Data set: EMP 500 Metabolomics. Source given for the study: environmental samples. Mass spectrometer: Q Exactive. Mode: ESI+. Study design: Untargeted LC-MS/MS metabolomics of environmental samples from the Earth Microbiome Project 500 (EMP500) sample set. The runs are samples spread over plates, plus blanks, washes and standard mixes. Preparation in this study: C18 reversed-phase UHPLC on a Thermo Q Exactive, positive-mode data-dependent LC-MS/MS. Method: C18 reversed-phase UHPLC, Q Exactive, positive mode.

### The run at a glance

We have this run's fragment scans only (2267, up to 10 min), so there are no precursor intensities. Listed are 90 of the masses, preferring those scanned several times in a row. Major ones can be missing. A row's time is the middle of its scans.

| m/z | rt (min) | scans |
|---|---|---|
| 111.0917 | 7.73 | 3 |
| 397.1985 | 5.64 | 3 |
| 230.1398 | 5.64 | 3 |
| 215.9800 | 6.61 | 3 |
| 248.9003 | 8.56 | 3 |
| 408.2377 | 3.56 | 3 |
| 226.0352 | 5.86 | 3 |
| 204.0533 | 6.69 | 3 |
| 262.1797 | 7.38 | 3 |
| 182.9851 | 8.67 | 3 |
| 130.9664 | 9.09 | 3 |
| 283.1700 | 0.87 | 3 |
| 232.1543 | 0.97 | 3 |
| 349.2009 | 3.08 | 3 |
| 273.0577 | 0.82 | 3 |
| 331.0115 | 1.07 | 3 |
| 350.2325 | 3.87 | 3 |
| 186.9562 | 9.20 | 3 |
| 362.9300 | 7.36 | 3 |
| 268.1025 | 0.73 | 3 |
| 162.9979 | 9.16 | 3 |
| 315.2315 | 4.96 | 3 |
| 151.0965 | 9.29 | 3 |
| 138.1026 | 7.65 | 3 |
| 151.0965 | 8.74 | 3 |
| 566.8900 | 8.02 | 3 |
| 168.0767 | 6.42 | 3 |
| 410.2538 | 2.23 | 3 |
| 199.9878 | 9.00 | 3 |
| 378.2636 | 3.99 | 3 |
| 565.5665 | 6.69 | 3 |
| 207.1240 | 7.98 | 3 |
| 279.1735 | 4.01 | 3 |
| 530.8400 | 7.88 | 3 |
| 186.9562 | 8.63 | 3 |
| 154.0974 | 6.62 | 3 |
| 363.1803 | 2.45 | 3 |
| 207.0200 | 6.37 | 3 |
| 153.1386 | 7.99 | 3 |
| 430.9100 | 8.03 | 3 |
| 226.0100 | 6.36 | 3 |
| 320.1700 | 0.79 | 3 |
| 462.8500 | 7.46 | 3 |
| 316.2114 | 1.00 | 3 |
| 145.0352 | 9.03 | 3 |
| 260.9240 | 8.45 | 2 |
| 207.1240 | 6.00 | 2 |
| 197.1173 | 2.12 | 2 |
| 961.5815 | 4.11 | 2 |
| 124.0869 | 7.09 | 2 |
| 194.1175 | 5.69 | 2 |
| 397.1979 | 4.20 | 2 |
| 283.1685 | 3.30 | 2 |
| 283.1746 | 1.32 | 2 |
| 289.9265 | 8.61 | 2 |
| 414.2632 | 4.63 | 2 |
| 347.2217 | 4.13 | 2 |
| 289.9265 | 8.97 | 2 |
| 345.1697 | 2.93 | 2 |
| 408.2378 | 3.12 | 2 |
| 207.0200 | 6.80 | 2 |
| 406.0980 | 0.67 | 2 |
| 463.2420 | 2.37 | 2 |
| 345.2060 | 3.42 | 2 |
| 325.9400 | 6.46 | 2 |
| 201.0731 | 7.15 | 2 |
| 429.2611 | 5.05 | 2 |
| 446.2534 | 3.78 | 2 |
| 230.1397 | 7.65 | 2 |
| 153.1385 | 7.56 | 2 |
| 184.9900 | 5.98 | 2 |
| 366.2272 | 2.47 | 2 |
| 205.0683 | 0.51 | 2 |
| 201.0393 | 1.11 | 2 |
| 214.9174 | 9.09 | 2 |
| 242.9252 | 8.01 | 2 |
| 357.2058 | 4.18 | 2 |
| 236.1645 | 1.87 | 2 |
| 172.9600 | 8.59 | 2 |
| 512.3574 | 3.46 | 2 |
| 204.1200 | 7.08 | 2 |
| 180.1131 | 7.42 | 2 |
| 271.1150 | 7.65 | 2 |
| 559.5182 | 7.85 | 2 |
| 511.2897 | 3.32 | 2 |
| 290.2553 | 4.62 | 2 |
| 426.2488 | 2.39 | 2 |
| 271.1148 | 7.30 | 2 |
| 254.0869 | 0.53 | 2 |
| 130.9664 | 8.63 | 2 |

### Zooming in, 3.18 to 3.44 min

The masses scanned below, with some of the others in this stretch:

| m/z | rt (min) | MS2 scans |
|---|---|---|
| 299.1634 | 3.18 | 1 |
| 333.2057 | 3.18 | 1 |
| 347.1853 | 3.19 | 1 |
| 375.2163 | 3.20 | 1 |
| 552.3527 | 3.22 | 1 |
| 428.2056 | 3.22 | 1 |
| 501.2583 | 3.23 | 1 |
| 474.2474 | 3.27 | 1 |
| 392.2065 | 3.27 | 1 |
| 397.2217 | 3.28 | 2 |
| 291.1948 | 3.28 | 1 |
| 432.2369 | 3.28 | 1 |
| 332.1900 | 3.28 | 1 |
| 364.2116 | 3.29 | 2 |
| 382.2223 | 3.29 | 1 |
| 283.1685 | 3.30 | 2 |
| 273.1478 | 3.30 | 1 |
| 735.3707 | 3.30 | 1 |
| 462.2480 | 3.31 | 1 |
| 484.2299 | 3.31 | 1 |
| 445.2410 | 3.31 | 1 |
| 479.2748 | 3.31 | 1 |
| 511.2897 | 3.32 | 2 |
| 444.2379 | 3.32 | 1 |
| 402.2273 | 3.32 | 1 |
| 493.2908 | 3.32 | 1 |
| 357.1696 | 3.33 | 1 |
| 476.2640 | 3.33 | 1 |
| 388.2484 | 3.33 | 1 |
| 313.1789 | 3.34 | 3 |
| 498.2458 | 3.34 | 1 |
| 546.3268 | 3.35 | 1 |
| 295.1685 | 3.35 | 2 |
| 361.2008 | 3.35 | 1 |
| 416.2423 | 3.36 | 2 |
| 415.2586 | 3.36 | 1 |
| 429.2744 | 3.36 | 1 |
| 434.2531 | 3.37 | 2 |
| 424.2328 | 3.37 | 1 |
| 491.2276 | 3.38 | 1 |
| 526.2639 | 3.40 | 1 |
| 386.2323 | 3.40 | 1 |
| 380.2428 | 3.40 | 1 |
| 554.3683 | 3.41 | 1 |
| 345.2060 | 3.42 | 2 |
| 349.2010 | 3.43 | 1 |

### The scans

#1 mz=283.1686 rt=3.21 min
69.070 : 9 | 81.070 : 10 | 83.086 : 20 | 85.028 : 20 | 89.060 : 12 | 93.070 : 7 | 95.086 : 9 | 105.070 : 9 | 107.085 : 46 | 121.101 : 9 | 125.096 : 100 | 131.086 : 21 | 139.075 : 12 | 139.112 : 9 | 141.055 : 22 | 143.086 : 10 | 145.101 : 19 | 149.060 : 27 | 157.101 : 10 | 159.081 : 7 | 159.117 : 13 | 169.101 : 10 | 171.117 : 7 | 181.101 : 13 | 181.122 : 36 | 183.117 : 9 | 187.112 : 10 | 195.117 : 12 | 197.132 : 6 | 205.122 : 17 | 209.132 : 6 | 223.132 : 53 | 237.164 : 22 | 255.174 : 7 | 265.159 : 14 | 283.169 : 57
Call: Ion formula C19H23O2+; adduct and structure open. Confidence 0.99.
Peak formulas, by exact mass:
283.169: precursor
265.159: C19H21O+ (loss of H2O)
255.174: C18H23O+ (loss of CO)
237.164: C18H21+ (loss of CH2O2)
209.132: C16H17+ (loss of C3H6O2)
205.122: C13H17O2+ (loss of C6H6)
197.132: C15H17+ (loss of C4H6O2)
195.117: C15H15+ (loss of C4H8O2)
187.112: C13H15O+ (loss of C6H8O)
183.117: C14H15+
181.122: C11H17O2+
181.101: C14H13+
171.117: C13H15+
169.101: C13H13+
159.117: C12H15+
159.081: C11H11O+
157.101: C12H13+
149.060: C9H9O2+
145.101: C11H13+
143.086: C11H11+
139.112: C9H15O+
139.075: C8H11O2+
131.086: C10H11+
125.096: C8H13O+
121.101: C9H13+
107.085: C8H11+
105.070: C8H9+
95.086: C7H11+
93.070: C7H9+
85.028: C4H5O2+
83.086: C6H11+
81.070: C6H9+
69.070: C5H9+

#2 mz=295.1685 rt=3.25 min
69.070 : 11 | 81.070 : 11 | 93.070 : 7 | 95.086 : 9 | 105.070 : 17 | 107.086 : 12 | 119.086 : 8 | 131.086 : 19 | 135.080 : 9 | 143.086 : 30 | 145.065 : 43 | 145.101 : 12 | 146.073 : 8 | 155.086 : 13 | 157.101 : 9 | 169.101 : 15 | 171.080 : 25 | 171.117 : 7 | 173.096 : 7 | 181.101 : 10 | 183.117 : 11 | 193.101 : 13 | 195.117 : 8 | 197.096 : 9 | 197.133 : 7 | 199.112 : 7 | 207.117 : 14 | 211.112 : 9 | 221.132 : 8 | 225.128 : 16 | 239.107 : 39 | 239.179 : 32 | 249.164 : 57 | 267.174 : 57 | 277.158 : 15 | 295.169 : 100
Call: Ion formula C20H23O2+; adduct and structure open. Confidence 1.00.
Peak formulas, by exact mass:
295.169: precursor
277.158: C20H21O+ (loss of H2O)
267.174: C19H23O+ (loss of CO)
249.164: C19H21+ (loss of CH2O2)
239.179: C18H23+ (loss of C2O2)
239.107: C16H15O2+ (loss of C4H8)
225.128: C16H17O+ (loss of C4H6O)
221.132: C17H17+ (loss of C3H6O2)
211.112: C15H15O+ (loss of C5H8O)
207.117: C16H15+ (loss of C4H8O2)
199.112: C14H15O+ (loss of C6H8O)
197.133: C15H17+ (loss of C5H6O2)
197.096: C14H13O+ (loss of C6H10O)
195.117: C15H15+
193.101: C15H13+
183.117: C14H15+
181.101: C14H13+
173.096: C12H13O+
171.117: C13H15+
171.080: C12H11O+
169.101: C13H13+
157.101: C12H13+
155.086: C12H11+
146.073: C10H10O+•
145.101: C11H13+
145.065: C10H9O+
143.086: C11H11+
135.080: C9H11O+
131.086: C10H11+
119.086: C9H11+
107.086: C8H11+
105.070: C8H9+
95.086: C7H11+
93.070: C7H9+
81.070: C6H9+
69.070: C5H9+

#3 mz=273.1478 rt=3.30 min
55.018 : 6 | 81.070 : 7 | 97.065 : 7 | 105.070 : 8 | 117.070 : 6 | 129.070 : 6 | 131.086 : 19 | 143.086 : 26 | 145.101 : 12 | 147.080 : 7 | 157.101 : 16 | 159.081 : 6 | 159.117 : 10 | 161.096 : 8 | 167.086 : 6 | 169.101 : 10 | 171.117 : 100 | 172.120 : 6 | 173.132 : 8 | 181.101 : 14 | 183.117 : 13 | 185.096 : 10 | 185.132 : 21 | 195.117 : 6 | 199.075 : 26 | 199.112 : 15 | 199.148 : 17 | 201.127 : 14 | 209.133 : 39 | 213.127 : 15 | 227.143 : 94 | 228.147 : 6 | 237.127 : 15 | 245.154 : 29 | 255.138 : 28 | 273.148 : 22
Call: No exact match. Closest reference: a known compound, C=C1C(=O)OC2C1CCC(C)C(CCC(=O)O)C2(C)O ([M+H-2H2O]+ 247.1329), shifted by +26.0157 (+C2H2). That gives C17H21O3+. The link is tentative.
Peak formulas, by exact mass:
273.148: precursor
255.138: C17H19O2+ (loss of H2O)
245.154: C16H21O2+ (loss of CO)
237.127: C17H17O+ (loss of 2 H2O)
227.143: C16H19O+ (loss of CH2O2)
213.127: C15H17O+ (loss of C2H4O2)
209.133: C16H17+ (loss of CH2O2 + H2O)
201.127: C14H17O+ (loss of C3H4O2)
199.148: C15H19+ (loss of C2H2O3)
199.112: C14H15O+ (loss of C3H6O2)
199.075: C13H11O2+ (loss of C4H10O)
195.117: C15H15+ (loss of C2H6O3)
185.132: C14H17+ (loss of C3H4O3)
185.096: C13H13O+ (loss of C4H8O2)
183.117: C14H15+ (loss of C3H6O3)
181.101: C14H13+ (loss of C3H8O3)
173.132: C13H17+
171.117: C13H15+
169.101: C13H13+
167.086: C13H11+
159.117: C12H15+
159.081: C11H11O+
157.101: C12H13+
147.080: C10H11O+
145.101: C11H13+
143.086: C11H11+
131.086: C10H11+
129.070: C10H9+
117.070: C9H9+
105.070: C8H9+
81.070: C6H9+
55.018: C3H3O+

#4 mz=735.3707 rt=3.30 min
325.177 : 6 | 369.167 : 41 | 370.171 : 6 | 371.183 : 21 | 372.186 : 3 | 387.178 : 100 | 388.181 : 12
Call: Best ion formula, uncertain: C40H56NaO11+. Confidence 0.71.
Peak formulas, by exact mass:
371.183: C20H28NaO5+
369.167: C20H26NaO5+
325.177: C19H26NaO3+

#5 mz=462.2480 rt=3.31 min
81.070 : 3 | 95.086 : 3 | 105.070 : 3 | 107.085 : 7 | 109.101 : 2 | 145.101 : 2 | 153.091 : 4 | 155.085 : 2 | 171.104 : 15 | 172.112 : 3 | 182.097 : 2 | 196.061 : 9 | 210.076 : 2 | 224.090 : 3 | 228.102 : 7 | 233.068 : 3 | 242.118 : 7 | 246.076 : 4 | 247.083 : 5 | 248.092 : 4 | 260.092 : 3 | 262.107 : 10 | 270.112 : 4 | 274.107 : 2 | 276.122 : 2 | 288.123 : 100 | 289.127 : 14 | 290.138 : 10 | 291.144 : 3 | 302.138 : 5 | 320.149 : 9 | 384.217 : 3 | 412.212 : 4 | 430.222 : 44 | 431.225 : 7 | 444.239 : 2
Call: Ion C25H36NO7+, likely [M+H]+ of C25H35NO7; structure open. Confidence 0.82.
Peak formulas, by exact mass:
430.222: C24H32NO6+ (loss of CH4O)
412.212: C24H30NO5+
320.149: C17H22NO5+
302.138: C17H20NO4+
290.138: C16H20NO4+
288.123: C16H18NO4+
270.112: C16H16NO3+
262.107: C14H16NO4+
248.092: C13H14NO4+
246.076: C13H12NO4+
242.118: C15H16NO2+
228.102: C14H14NO2+
196.061: C9H10NO4+
171.104: C12H13N+•
107.085: C8H11+

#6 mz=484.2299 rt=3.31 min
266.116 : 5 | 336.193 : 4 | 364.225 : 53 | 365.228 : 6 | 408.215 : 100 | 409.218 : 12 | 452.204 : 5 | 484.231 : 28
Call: Elutes with scan 5, and together they fit one molecule, C25H35NO7, as [M+H]+ there and [M+Na]+ here. That would make the ion C25H35NNaO7+.
Peak formulas, by exact mass:
484.231: precursor
452.204: C24H31NNaO6+ (loss of CH4O)
266.116: C15H17NNaO2+

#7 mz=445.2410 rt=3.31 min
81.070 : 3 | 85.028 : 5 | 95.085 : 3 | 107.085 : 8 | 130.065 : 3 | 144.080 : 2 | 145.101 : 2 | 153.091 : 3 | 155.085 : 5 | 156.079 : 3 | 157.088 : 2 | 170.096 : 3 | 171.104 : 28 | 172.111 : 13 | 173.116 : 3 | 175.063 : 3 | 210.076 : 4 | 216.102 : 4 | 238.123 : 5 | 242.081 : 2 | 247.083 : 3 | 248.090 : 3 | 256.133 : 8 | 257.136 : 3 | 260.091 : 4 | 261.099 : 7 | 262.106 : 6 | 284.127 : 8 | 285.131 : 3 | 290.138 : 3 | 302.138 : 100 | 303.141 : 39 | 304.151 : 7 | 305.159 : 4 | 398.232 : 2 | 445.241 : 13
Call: Best ion formula, uncertain: C22H37O9+. This scan alone may not settle the call. Confidence 0.86.
Peak formulas, by exact mass:
445.241: precursor
302.138: C14H22O7+•
261.099: C11H17O7+
155.085: C12H11+
107.085: C8H11+
85.028: C4H5O2+

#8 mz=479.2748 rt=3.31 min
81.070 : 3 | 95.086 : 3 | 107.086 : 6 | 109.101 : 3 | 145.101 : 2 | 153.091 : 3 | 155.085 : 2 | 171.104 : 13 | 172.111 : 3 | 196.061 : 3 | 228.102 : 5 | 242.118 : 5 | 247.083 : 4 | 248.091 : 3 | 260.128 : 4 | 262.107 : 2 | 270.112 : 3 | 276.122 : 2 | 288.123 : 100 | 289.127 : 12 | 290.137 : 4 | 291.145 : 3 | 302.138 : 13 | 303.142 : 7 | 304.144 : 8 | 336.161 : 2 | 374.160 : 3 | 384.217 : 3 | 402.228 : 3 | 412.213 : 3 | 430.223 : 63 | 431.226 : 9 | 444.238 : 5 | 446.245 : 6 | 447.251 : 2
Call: Elutes with scan 5, and together they fit one molecule, C25H35NO7, as [M+H]+ there and [M+NH4]+ here. So this ion is probably C25H39N2O7+.
Peak formulas, by exact mass:
444.238: C25H34NO6+ (loss of H2O + NH3)
430.223: C24H32NO6+
302.138: C17H20NO4+
290.137: C16H20NO4+
288.123: C16H18NO4+
242.118: C15H16NO2+
228.102: C14H14NO2+
171.104: C12H13N+•
107.086: C8H11+

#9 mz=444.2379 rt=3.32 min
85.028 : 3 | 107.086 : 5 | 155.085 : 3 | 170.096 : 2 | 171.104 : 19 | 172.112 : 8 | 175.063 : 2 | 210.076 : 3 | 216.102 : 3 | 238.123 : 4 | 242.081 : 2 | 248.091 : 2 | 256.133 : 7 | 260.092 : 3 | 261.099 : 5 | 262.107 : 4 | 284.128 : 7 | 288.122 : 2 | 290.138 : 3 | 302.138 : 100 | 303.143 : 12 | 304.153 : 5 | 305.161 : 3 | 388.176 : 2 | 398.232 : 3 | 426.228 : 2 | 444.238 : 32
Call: Appears at about the same time as scan 5, and the two masses fit one molecule, C25H35NO7, as [M+H]+ there and [M+H-H2O]+ here. So this ion is probably C25H34NO6+.
Peak formulas, by exact mass:
444.238: precursor
304.153: C17H22NO4+
302.138: C17H20NO4+
284.128: C17H18NO3+
256.133: C16H18NO2+
172.112: C12H14N+
171.104: C12H13N+•
107.086: C8H11+

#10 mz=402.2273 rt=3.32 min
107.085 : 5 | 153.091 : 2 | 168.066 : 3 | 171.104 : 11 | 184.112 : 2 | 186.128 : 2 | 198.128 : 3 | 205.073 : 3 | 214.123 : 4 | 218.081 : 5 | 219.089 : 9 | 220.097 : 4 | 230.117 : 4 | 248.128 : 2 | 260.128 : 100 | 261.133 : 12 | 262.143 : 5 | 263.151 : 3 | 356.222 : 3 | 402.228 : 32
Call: Ion formula C23H32NO5+; adduct and structure open. Confidence 0.97.
Peak formulas, by exact mass:
402.228: precursor
262.143: C15H20NO3+
260.128: C15H18NO3+
230.117: C14H16NO2+
220.097: C12H14NO3+
218.081: C12H12NO3+
214.123: C14H16NO+
171.104: C12H13N+•
107.085: C8H11+

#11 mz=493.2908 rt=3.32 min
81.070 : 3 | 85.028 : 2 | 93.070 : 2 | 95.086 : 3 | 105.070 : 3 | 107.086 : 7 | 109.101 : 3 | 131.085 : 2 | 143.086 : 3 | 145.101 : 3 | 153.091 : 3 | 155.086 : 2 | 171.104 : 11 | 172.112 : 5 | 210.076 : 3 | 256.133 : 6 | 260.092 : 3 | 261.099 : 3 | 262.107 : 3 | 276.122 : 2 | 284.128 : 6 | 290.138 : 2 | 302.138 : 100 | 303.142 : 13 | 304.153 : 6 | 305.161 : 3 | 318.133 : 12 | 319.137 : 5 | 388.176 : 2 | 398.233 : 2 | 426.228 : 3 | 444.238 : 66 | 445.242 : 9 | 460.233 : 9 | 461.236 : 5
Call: Ion C26H41N2O7+, likely [M+NH4]+ of C26H37NO7; structure open. Confidence 0.78.
Peak formulas, by exact mass:
444.238: C25H34NO6+
318.133: C17H20NO5+
304.153: C17H22NO4+
302.138: C17H20NO4+
256.133: C16H18NO2+
172.112: C12H14N+
171.104: C12H13N+•
107.086: C8H11+

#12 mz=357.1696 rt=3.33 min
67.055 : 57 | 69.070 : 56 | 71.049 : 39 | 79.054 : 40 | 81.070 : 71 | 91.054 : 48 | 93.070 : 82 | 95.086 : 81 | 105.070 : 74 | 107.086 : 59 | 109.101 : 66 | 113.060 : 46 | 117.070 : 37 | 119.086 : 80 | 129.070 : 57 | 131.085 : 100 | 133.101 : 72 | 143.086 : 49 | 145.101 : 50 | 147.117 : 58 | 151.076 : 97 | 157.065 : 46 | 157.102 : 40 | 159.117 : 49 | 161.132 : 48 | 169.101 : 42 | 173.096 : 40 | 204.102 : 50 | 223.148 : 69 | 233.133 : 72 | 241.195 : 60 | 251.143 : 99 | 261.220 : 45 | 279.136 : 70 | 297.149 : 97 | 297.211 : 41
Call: Best ion formula, uncertain: C21H25O5+. Confidence 0.83.
Peak formulas, by exact mass:
297.149: C19H21O3+ (loss of C2H4O2)
251.143: C18H19O+
241.195: C18H25+
233.133: C18H17+
223.148: C17H19+
173.096: C12H13O+
169.101: C13H13+
161.132: C12H17+
159.117: C12H15+
157.102: C12H13+
157.065: C11H9O+
151.076: C9H11O2+
147.117: C11H15+
145.101: C11H13+
143.086: C11H11+
133.101: C10H13+
131.085: C10H11+
129.070: C10H9+
119.086: C9H11+
117.070: C9H9+
113.060: C6H9O2+
109.101: C8H13+
107.086: C8H11+
105.070: C8H9+
95.086: C7H11+
93.070: C7H9+
91.054: C7H7+
81.070: C6H9+
79.054: C6H7+
71.049: C4H7O+
69.070: C5H9+
67.055: C5H7+

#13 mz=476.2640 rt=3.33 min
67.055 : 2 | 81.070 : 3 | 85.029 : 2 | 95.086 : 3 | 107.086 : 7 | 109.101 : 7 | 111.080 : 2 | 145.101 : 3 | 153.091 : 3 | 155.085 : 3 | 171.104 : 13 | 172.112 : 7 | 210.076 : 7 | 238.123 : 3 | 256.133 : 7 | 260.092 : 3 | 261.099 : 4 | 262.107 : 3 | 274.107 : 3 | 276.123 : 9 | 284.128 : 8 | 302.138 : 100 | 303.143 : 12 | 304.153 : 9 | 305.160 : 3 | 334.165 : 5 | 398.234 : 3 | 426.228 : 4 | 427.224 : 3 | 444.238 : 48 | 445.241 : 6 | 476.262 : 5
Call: Comes out with scan 11, and together they fit one molecule, C26H37NO7, as [M+NH4]+ there and [M+H]+ here. The ion is then C26H38NO7+.
Peak formulas, by exact mass:
476.262: precursor
444.238: C25H34NO6+ (loss of CH4O)
334.165: C18H24NO5+
304.153: C17H22NO4+
302.138: C17H20NO4+
284.128: C17H18NO3+
276.123: C15H18NO4+
256.133: C16H18NO2+
210.076: C10H12NO4+
172.112: C12H14N+
171.104: C12H13N+•
109.101: C8H13+
107.086: C8H11+

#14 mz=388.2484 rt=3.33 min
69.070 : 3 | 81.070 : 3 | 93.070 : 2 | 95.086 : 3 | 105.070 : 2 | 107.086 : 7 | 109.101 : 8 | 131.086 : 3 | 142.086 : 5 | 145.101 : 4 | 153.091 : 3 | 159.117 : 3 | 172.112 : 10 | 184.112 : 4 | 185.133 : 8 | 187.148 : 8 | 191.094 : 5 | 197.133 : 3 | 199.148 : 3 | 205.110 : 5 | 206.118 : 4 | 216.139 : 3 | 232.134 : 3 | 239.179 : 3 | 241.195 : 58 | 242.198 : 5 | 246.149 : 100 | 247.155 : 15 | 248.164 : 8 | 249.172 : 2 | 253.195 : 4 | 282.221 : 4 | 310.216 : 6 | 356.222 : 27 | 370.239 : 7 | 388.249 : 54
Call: Best ion formula, uncertain: C23H34NO4+. Confidence 0.78.
Peak formulas, by exact mass:
388.249: precursor
370.239: C23H32NO3+ (loss of H2O)
356.222: C22H30NO3+ (loss of CH4O)
310.216: C21H28NO+ (loss of C2H6O3)
282.221: C20H28N+
253.195: C19H25+
248.164: C15H22NO2+
246.149: C15H20NO2+
241.195: C18H25+
187.148: C14H19+
185.133: C14H17+
172.112: C12H14N+
142.086: C7H12NO2+
109.101: C8H13+
107.086: C8H11+

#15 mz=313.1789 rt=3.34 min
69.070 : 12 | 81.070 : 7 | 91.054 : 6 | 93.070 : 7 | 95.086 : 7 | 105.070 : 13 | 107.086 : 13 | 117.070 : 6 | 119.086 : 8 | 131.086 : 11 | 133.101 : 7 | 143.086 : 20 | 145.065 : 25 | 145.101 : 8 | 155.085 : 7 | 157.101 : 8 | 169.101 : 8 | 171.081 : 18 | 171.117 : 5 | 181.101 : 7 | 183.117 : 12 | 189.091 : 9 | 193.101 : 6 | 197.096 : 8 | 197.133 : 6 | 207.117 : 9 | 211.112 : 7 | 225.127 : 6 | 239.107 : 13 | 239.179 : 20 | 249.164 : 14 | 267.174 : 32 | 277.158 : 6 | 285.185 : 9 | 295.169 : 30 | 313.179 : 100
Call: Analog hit: kamebakaurinin | C=C1C(=O)C23C(O)CC4C(C)(C)CCCC4(CO)C2C(O)CC1C3O | [M+H-2H2O]+ | delta -2.0157 | -H2. Ion formula C20H25O3+. The formula is firmer than the structure.
Peak formulas, by exact mass:
313.179: precursor
295.169: C20H23O2+ (loss of H2O)
285.185: C19H25O2+ (loss of CO)
277.158: C20H21O+ (loss of 2 H2O)
267.174: C19H23O+ (loss of CH2O2)
249.164: C19H21+ (loss of CH2O2 + H2O)
239.179: C18H23+ (loss of C2H2O3)
239.107: C16H15O2+ (loss of C4H10O)
207.117: C16H15+
197.096: C14H13O+
193.101: C15H13+
189.091: C12H13O2+
183.117: C14H15+
181.101: C14H13+
171.117: C13H15+
171.081: C12H11O+
169.101: C13H13+
157.101: C12H13+
155.085: C12H11+
145.101: C11H13+
145.065: C10H9O+
143.086: C11H11+
133.101: C10H13+
131.086: C10H11+
119.086: C9H11+
117.070: C9H9+
107.086: C8H11+
105.070: C8H9+
95.086: C7H11+
93.070: C7H9+
91.054: C7H7+
81.070: C6H9+
69.070: C5H9+

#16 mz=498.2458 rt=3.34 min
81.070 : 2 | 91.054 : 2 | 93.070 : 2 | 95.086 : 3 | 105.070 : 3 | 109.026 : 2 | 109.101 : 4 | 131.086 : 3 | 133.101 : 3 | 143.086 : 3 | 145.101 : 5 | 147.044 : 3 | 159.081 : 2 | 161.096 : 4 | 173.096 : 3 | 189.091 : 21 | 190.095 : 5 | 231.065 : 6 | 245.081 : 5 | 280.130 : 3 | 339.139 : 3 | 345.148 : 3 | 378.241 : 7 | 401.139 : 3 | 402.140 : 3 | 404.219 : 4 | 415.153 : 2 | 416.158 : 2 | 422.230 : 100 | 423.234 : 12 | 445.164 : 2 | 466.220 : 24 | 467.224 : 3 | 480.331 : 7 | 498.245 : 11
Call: Appears at about the same time as scan 11, and together they fit one molecule, C26H37NO7, as [M+NH4]+ there and [M+Na]+ here. So this ion is probably C26H37NNaO7+.
Peak formulas, by exact mass:
498.245: precursor
466.220: C25H33NNaO6+ (loss of CH4O)
245.081: C14H13O4+
231.065: C13H11O4+
189.091: C12H13O2+
145.101: C11H13+
109.101: C8H13+

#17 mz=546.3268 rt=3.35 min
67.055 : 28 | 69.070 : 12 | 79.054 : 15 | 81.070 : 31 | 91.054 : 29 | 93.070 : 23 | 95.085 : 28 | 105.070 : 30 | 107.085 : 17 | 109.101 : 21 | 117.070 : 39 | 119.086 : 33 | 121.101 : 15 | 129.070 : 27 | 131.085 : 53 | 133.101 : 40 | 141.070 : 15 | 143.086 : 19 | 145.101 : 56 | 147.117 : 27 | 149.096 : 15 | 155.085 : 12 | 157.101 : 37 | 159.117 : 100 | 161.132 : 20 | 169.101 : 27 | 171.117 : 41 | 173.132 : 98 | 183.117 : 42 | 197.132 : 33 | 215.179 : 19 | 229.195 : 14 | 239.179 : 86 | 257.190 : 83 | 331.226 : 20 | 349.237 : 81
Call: Ion C27H48NO10+, likely [M+NH4]+ of C27H44O10; structure open. Confidence 1.00.
Peak formulas, by exact mass:
349.237: C21H33O4+
257.190: C18H25O+
239.179: C18H23+
229.195: C17H25+
215.179: C16H23+
197.132: C15H17+
183.117: C14H15+
173.132: C13H17+
171.117: C13H15+
169.101: C13H13+
161.132: C12H17+
159.117: C12H15+
157.101: C12H13+
155.085: C12H11+
149.096: C10H13O+
147.117: C11H15+
145.101: C11H13+
143.086: C11H11+
141.070: C11H9+
133.101: C10H13+
131.085: C10H11+
129.070: C10H9+
121.101: C9H13+
119.086: C9H11+
117.070: C9H9+
109.101: C8H13+
107.085: C8H11+
105.070: C8H9+
95.085: C7H11+
93.070: C7H9+
91.054: C7H7+
81.070: C6H9+
79.054: C6H7+
69.070: C5H9+
67.055: C5H7+

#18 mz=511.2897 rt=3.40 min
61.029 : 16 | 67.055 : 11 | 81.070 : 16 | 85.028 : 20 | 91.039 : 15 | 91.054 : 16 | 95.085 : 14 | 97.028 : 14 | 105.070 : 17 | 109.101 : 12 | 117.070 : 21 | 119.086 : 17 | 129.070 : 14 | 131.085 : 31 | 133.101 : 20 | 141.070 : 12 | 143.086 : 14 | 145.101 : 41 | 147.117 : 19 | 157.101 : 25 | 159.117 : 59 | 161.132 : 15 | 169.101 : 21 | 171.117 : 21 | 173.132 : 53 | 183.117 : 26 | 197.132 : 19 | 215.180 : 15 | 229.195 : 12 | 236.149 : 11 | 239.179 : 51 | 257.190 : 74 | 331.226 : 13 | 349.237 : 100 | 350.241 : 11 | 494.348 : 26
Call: Comes out with scan 17, and together they fit one molecule, C27H44O10, as [M+NH4]+ there and [M+H-H2O]+ here. From this scan alone: Tentatively the lipid MGMG 18:5 (C27H42O9, [M+H]+). Confidence 0.67.
Peak formulas, by exact mass:
349.237: C21H33O4+
331.226: C21H31O3+
257.190: C18H25O+
239.179: C18H23+
229.195: C17H25+
215.180: C16H23+
197.132: C15H17+
183.117: C14H15+
173.132: C13H17+
171.117: C13H15+
169.101: C13H13+
161.132: C12H17+
159.117: C12H15+
157.101: C12H13+
147.117: C11H15+
145.101: C11H13+
143.086: C11H11+
141.070: C11H9+
133.101: C10H13+
131.085: C10H11+
129.070: C10H9+
119.086: C9H11+
117.070: C9H9+
109.101: C8H13+
105.070: C8H9+
97.028: C5H5O2+
95.085: C7H11+
91.054: C7H7+
91.039: C3H7O3+
85.028: C4H5O2+
81.070: C6H9+
67.055: C5H7+
61.029: C2H5O2+

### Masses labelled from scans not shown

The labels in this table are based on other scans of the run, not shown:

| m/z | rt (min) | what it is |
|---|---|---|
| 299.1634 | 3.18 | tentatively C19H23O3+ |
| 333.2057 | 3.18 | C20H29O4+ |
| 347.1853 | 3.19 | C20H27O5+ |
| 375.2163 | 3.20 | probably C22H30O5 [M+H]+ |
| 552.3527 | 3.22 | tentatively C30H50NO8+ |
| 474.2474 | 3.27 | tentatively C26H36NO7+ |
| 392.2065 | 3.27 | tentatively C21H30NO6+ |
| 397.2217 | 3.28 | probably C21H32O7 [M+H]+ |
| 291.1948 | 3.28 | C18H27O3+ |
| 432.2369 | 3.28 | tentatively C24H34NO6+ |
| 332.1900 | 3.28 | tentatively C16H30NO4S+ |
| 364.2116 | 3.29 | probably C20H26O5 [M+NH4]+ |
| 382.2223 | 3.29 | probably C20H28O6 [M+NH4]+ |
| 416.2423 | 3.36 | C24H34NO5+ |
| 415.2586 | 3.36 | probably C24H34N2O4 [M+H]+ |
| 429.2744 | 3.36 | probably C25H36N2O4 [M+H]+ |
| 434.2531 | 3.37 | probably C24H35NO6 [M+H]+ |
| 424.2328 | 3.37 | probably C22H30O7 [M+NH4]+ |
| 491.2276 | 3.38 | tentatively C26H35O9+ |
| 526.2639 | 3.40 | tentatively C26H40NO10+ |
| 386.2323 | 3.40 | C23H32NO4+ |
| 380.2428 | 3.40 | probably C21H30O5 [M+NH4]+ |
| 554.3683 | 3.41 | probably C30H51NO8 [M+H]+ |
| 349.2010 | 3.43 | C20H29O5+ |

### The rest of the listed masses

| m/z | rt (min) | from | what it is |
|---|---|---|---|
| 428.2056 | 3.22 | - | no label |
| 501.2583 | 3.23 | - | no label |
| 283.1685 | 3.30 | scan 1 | C19H23O2+ |
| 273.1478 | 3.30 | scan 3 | C17H21O3+ |
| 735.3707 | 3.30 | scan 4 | tentatively C40H56NaO11+ |
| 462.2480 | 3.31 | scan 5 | probably C25H35NO7 [M+H]+ |
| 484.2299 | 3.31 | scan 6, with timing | probably [M+Na]+ of the molecule that gives 462.2480 (C25H35NO7) |
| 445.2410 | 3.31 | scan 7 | tentatively C22H37O9+ |
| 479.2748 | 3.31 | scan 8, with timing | probably [M+NH4]+ of the molecule that gives 462.2480 (C25H35NO7) |
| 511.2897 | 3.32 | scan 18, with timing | tentatively MGMG 18:5, C27H42O9 [M+H]+, though it may just be [M+H-H2O]+ of the molecule that gives 546.3268 (C27H44O10) |
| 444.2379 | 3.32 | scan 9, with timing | probably [M+H-H2O]+ of the molecule that gives 462.2480 (C25H35NO7) |
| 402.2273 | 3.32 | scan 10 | C23H32NO5+ |
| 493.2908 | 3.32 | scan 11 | probably C26H37NO7 [M+NH4]+ |
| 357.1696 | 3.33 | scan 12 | tentatively C21H25O5+ |
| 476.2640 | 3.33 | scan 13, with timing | probably [M+H]+ of the molecule that gives 493.2908 (C26H37NO7) |
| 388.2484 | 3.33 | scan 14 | tentatively C23H34NO4+ |
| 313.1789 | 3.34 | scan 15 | C20H25O3+ |
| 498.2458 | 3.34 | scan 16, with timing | probably [M+Na]+ of the molecule that gives 493.2908 (C26H37NO7) |
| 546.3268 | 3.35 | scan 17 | probably C27H44O10 [M+NH4]+ |
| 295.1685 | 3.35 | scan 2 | C20H23O2+ |
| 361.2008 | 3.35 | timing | probably [M+H-2H2O]+ of the molecule that gives 397.2217 (C21H32O7) |
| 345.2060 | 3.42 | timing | probably [M+H-H2O]+ of the molecule that gives 380.2428 (C21H30O5) |

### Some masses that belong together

- At 3.28 min, 2 masses probably come from one molecule, C21H32O7: 397.2217 [M+H]+ and 361.2008 [M+H-2H2O]+.
- At 3.31 min, 4 masses probably come from one molecule, C25H35NO7: 462.2480 [M+H]+, 484.2299 [M+Na]+, 479.2748 [M+NH4]+ and 444.2379 [M+H-H2O]+.
- At 3.32 min, 3 masses probably come from one molecule, C26H37NO7: 493.2908 [M+NH4]+, 476.2640 [M+H]+ and 498.2458 [M+Na]+.
- At 3.40 min, 2 masses probably come from one molecule, C21H30O5: 380.2428 [M+NH4]+ and 345.2060 [M+H-H2O]+.